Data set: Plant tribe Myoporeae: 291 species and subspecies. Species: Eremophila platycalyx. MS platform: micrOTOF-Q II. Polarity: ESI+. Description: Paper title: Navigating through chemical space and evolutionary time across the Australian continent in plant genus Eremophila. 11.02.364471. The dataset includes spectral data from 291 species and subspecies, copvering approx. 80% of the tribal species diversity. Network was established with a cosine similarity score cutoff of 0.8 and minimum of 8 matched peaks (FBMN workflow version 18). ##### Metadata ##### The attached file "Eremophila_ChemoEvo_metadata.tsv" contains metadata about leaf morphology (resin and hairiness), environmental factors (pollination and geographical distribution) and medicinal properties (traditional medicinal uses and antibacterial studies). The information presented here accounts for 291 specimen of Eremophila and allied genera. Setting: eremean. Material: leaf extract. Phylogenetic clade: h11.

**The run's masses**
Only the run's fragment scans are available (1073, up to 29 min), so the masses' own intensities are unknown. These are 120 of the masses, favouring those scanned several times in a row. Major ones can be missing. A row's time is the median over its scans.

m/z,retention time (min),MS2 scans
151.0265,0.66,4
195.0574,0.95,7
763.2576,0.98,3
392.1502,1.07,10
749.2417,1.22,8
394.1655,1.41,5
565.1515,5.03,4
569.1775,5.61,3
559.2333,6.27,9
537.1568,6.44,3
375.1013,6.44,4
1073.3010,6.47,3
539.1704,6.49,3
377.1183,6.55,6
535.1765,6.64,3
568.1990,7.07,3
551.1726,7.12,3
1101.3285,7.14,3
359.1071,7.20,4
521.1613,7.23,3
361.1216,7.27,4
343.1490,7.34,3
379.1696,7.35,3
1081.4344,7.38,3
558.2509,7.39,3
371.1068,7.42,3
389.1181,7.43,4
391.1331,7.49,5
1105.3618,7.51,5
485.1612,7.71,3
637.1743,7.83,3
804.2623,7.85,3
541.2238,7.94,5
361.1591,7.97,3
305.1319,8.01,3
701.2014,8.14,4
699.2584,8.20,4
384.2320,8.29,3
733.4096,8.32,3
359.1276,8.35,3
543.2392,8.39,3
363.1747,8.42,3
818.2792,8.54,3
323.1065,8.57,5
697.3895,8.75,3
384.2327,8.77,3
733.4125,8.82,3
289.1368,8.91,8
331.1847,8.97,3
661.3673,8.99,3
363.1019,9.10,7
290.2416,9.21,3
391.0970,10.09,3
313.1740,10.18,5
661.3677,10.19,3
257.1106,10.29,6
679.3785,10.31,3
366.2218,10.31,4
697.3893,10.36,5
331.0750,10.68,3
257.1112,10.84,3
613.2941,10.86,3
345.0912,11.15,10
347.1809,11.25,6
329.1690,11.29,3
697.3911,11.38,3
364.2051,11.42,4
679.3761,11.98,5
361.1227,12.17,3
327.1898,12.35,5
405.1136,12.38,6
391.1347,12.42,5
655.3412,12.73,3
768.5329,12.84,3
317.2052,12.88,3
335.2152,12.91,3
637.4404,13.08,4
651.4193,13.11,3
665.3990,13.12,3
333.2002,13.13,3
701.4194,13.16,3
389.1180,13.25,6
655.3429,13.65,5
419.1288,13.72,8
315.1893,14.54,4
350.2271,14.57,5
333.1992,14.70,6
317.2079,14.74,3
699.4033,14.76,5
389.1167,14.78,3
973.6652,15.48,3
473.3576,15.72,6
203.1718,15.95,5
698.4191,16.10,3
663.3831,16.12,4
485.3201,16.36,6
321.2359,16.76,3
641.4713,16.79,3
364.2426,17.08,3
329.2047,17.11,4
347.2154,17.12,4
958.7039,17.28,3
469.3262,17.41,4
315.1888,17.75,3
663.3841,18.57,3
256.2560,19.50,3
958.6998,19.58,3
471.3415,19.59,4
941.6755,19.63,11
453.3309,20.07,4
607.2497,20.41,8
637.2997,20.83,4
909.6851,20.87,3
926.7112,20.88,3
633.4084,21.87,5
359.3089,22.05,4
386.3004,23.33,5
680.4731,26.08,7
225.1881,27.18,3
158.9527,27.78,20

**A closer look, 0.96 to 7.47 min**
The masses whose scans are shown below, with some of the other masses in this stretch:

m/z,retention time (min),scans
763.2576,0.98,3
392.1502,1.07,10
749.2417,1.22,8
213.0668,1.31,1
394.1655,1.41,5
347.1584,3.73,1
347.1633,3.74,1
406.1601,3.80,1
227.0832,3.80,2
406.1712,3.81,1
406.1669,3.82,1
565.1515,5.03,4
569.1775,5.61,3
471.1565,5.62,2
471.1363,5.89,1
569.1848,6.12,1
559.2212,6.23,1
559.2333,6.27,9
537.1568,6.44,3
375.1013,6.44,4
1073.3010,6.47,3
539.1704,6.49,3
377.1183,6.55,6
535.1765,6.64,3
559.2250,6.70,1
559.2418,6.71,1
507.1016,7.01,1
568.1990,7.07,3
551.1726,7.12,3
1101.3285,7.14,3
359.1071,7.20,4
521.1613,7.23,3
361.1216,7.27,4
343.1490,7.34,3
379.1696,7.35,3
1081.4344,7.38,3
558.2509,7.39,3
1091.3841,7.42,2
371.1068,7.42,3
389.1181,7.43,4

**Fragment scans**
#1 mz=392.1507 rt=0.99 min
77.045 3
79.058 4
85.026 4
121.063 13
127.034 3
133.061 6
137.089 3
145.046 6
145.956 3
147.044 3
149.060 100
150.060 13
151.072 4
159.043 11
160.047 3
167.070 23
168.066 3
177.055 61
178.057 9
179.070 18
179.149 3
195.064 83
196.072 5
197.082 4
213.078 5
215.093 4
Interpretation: Likely Geniposidic acid, O=C(O)C1=COC(OC2OC(CO)C(O)C(O)C2O)C2C(CO)=CCC12 or a close isomer (C16H22O10, [M+NH4]+). Estimated probability 0.70. Class: Prenol lipids.
Candidates for C16H22O10 [M+NH4]+, with the chance of each:
  Geniposidic acid, O=C(O)C1=COC(OC2OC(CO)C(O)C(O)C2O)C2C(CO)=CCC12: 0.36
  not listed: 0.64

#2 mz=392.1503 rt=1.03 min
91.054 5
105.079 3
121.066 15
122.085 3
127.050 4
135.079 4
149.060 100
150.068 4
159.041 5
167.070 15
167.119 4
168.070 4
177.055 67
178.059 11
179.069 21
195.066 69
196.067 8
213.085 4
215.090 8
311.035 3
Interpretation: Likely Geniposidic acid, O=C(O)C1=COC(OC2OC(CO)C(O)C(O)C2O)C2C(CO)=CCC12 or a close isomer (C16H22O10, [M+NH4]+). Estimated probability 0.70. Class: Prenol lipids.
Candidates for C16H22O10 [M+NH4]+, with the chance of each:
  Geniposidic acid, O=C(O)C1=COC(OC2OC(CO)C(O)C(O)C2O)C2C(CO)=CCC12: 0.36
  not listed: 0.64

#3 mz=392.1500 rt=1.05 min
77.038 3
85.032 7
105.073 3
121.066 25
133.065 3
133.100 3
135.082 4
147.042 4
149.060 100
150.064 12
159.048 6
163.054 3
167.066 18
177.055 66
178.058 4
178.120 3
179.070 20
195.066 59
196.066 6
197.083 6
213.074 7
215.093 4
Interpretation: Likely Geniposidic acid, O=C(O)C1=COC(OC2OC(CO)C(O)C(O)C2O)C2C(CO)=CCC12 or a close isomer (C16H22O10, [M+NH4]+). Estimated probability 0.71. Class: Prenol lipids.
Candidates for C16H22O10 [M+NH4]+, with the chance of each:
  Geniposidic acid, O=C(O)C1=COC(OC2OC(CO)C(O)C(O)C2O)C2C(CO)=CCC12: 0.36
  not listed: 0.64

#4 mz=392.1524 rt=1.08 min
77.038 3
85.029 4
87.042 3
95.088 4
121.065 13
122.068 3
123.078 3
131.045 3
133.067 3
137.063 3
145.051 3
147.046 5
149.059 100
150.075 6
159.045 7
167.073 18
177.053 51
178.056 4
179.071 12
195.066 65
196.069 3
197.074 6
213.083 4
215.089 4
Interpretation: Tentatively Geniposidic acid, O=C(O)C1=COC(OC2OC(CO)C(O)C(O)C2O)C2C(CO)=CCC12 or a related isomer (C16H22O10, [M+NH4]+). Estimated probability 0.70. Class: Prenol lipids.
Candidates for C16H22O10 [M+NH4]+, with the chance of each:
  Geniposidic acid, O=C(O)C1=COC(OC2OC(CO)C(O)C(O)C2O)C2C(CO)=CCC12: 0.36
  not listed: 0.64

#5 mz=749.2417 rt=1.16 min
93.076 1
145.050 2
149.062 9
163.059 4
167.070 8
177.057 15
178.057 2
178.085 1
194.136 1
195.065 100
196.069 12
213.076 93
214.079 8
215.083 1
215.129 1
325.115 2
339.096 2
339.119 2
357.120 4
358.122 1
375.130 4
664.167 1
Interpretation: Tentative composition C32H45O20+. A better scan would help confirm this. Estimated probability 0.57.
Candidates for C16H22O10 [2M+H]+, with the chance of each:
  Swertiamarin, C=CC1C(OC2OC(CO)C(O)C(O)C2O)OC=C2C(=O)OCCC21O: 0.20
  CC1CC(=O)C2(O)C(C=O)=COC(OC3OC(CO)C(O)C(O)C3O)C12 (in silico): 0.04
  not listed: 0.76

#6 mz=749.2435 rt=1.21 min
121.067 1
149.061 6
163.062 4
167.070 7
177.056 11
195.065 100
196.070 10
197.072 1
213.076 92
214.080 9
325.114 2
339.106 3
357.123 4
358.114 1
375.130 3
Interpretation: Tentative composition C32H45O20+. A better scan would help confirm this. Estimated probability 0.80.
Candidates for C16H22O10 [2M+H]+, with the chance of each:
  Swertiamarin, C=CC1C(OC2OC(CO)C(O)C(O)C2O)OC=C2C(=O)OCCC21O: 0.27
  CC1CC(=O)C2(O)C(C=O)=COC(OC3OC(CO)C(O)C(O)C3O)C12 (in silico): 0.06
  not listed: 0.67

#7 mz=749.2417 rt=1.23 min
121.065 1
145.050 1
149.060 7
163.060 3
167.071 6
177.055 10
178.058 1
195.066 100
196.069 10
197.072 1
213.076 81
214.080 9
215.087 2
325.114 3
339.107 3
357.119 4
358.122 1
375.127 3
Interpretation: Tentative composition C32H45O20+. A better scan would help confirm this. Estimated probability 0.73.
Candidates for C16H22O10 [2M+H]+, with the chance of each:
  Swertiamarin, C=CC1C(OC2OC(CO)C(O)C(O)C2O)OC=C2C(=O)OCCC21O: 0.23
  CC1CC(=O)C2(O)C(C=O)=COC(OC3OC(CO)C(O)C(O)C3O)C12 (in silico): 0.05
  not listed: 0.72

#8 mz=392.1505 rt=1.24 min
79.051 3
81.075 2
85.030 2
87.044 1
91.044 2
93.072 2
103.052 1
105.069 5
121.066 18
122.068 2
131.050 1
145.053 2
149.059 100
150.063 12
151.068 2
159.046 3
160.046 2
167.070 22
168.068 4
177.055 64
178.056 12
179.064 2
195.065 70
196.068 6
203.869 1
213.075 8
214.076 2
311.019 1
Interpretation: Likely Geniposidic acid, O=C(O)C1=COC(OC2OC(CO)C(O)C(O)C2O)C2C(CO)=CCC12 or a close isomer (C16H22O10, [M+NH4]+). Estimated probability 0.71. Class: Prenol lipids.
Candidates for C16H22O10 [M+NH4]+, with the chance of each:
  Geniposidic acid, O=C(O)C1=COC(OC2OC(CO)C(O)C(O)C2O)C2C(CO)=CCC12: 0.36
  not listed: 0.64

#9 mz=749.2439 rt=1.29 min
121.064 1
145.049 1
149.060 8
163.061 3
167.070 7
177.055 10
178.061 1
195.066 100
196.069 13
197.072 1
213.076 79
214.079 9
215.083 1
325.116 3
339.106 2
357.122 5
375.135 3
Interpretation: Tentative composition C32H45O20+. A better scan would help confirm this. Estimated probability 0.75.
Candidates for C16H22O10 [2M+H]+, with the chance of each:
  Swertiamarin, C=CC1C(OC2OC(CO)C(O)C(O)C2O)OC=C2C(=O)OCCC21O: 0.27
  CC1CC(=O)C2(O)C(C=O)=COC(OC3OC(CO)C(O)C(O)C3O)C12 (in silico): 0.06
  not listed: 0.67

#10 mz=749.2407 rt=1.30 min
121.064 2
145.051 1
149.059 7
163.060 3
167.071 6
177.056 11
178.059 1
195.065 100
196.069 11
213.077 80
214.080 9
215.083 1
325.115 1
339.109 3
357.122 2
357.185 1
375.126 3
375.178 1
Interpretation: Tentative composition C32H45O20+. A better scan would help confirm this. Estimated probability 0.51.
Candidates for C16H22O10 [2M+H]+, with the chance of each:
  Swertiamarin, C=CC1C(OC2OC(CO)C(O)C(O)C2O)OC=C2C(=O)OCCC21O: 0.17
  CC1CC(=O)C2(O)C(C=O)=COC(OC3OC(CO)C(O)C(O)C3O)C12 (in silico): 0.04
  not listed: 0.79

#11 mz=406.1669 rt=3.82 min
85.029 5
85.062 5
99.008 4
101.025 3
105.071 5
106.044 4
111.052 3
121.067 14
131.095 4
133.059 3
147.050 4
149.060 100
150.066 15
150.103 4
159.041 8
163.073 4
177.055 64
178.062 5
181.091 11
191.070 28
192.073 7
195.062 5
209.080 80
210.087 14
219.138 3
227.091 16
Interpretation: Tentatively Geniposide, COC(=O)C1=COC(OC2OC(CO)C(O)C(O)C2O)C2C(CO)=CCC12 or a related isomer (C17H24O10, [M+NH4]+). A better scan would help confirm this. Estimated probability 0.67.

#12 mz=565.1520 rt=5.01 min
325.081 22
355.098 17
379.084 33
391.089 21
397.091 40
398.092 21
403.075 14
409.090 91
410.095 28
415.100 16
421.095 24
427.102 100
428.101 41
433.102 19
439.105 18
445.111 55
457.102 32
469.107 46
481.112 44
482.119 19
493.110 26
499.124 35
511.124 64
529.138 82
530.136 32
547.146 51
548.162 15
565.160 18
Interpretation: Losses from the precursor: H2O to 547.146, 3 H2O to 511.124. Likely formula C26H28O14 ([M+H]+, ion C26H29O14+). A better scan would help confirm this. Estimated probability 0.90.

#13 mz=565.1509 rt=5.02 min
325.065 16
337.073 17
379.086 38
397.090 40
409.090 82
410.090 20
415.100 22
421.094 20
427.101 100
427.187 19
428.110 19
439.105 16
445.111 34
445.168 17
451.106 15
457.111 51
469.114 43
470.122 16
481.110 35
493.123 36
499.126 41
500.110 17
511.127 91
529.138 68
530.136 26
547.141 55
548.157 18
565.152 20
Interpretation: Losses from the precursor: H2O to 547.141. Likely formula C26H28O14 ([M+H]+, ion C26H29O14+). A better scan would help confirm this. Estimated probability 0.87.

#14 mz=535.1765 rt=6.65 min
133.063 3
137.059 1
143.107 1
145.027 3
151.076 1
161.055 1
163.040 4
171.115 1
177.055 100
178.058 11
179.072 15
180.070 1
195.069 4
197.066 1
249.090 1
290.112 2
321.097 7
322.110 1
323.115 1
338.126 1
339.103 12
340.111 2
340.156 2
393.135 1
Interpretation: Ion formula C26H31O12+; adduct and structure open. A better scan would help confirm this. Estimated probability 0.97.

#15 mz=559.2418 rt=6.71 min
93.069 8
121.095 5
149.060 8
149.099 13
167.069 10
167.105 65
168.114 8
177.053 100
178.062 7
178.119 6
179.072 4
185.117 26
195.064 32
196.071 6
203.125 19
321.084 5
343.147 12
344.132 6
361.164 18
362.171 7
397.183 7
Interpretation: Tentative composition C26H39O13+. Estimated probability 0.65.

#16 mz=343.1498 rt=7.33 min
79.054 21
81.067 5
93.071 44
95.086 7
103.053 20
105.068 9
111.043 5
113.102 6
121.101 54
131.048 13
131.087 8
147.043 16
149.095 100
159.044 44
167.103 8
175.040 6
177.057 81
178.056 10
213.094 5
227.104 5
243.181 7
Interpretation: Tentative composition C16H19N6O3+. This spectrum alone may not be enough to confirm it. Estimated probability 0.50.

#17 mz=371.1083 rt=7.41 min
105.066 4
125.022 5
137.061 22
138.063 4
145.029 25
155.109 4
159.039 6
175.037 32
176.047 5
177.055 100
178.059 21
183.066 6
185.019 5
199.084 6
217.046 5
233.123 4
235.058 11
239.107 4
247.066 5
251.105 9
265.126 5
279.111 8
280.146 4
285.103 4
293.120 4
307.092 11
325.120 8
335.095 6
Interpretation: Losses from the precursor: CH2O2 + H2O to 307.092. Tentative composition C20H19O7+. Another ion of the same compound would help confirm this. Estimated probability 0.62.

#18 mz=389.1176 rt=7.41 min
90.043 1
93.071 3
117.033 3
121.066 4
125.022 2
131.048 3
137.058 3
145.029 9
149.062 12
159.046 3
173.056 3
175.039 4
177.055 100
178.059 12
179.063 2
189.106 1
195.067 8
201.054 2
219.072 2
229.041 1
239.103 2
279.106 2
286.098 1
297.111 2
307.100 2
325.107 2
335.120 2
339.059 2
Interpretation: Tentative composition C20H21O8+. Estimated probability 0.74.

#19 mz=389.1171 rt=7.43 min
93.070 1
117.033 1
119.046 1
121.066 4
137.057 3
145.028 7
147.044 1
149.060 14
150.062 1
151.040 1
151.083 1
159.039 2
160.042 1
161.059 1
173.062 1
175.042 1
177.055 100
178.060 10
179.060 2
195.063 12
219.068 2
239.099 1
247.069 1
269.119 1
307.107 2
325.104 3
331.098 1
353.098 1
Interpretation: Tentative composition C20H21O8+. Estimated probability 0.74.

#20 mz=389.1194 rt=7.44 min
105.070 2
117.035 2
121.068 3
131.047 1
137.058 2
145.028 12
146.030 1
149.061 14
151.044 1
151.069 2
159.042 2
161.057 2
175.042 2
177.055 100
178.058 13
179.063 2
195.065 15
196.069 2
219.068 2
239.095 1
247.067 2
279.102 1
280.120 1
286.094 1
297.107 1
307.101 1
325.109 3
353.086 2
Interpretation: Tentative composition C20H21O8+. Estimated probability 0.74.

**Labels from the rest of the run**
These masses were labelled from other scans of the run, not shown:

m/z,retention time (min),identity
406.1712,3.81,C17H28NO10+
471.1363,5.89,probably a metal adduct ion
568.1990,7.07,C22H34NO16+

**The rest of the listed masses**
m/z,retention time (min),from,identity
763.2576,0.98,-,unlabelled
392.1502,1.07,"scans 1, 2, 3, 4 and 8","likely Geniposidic acid or an isomer, C16H22O10 [M+NH4]+"
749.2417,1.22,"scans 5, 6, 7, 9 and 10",tentatively C32H45O20+
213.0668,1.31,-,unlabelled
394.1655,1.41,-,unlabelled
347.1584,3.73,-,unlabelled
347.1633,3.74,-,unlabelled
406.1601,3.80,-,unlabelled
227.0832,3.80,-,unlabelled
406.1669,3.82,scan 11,"tentatively Geniposide or an isomer, C17H24O10 [M+NH4]+"
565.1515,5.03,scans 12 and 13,probably C26H28O14 [M+H]+
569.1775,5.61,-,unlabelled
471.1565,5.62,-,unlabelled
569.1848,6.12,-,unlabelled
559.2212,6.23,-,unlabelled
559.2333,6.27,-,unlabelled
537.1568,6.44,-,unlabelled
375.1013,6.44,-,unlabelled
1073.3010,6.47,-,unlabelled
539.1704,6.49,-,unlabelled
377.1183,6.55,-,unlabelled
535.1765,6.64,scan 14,probably C26H31O12+
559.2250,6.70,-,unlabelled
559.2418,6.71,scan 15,tentatively C26H39O13+
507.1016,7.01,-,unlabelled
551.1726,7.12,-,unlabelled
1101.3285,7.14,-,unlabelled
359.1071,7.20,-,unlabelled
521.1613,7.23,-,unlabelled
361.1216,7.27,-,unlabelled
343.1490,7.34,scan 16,tentatively C16H19N6O3+
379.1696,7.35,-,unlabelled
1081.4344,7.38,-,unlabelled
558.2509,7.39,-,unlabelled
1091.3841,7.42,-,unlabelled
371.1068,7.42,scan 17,tentatively C20H19O7+
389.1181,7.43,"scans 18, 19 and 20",tentatively C20H21O8+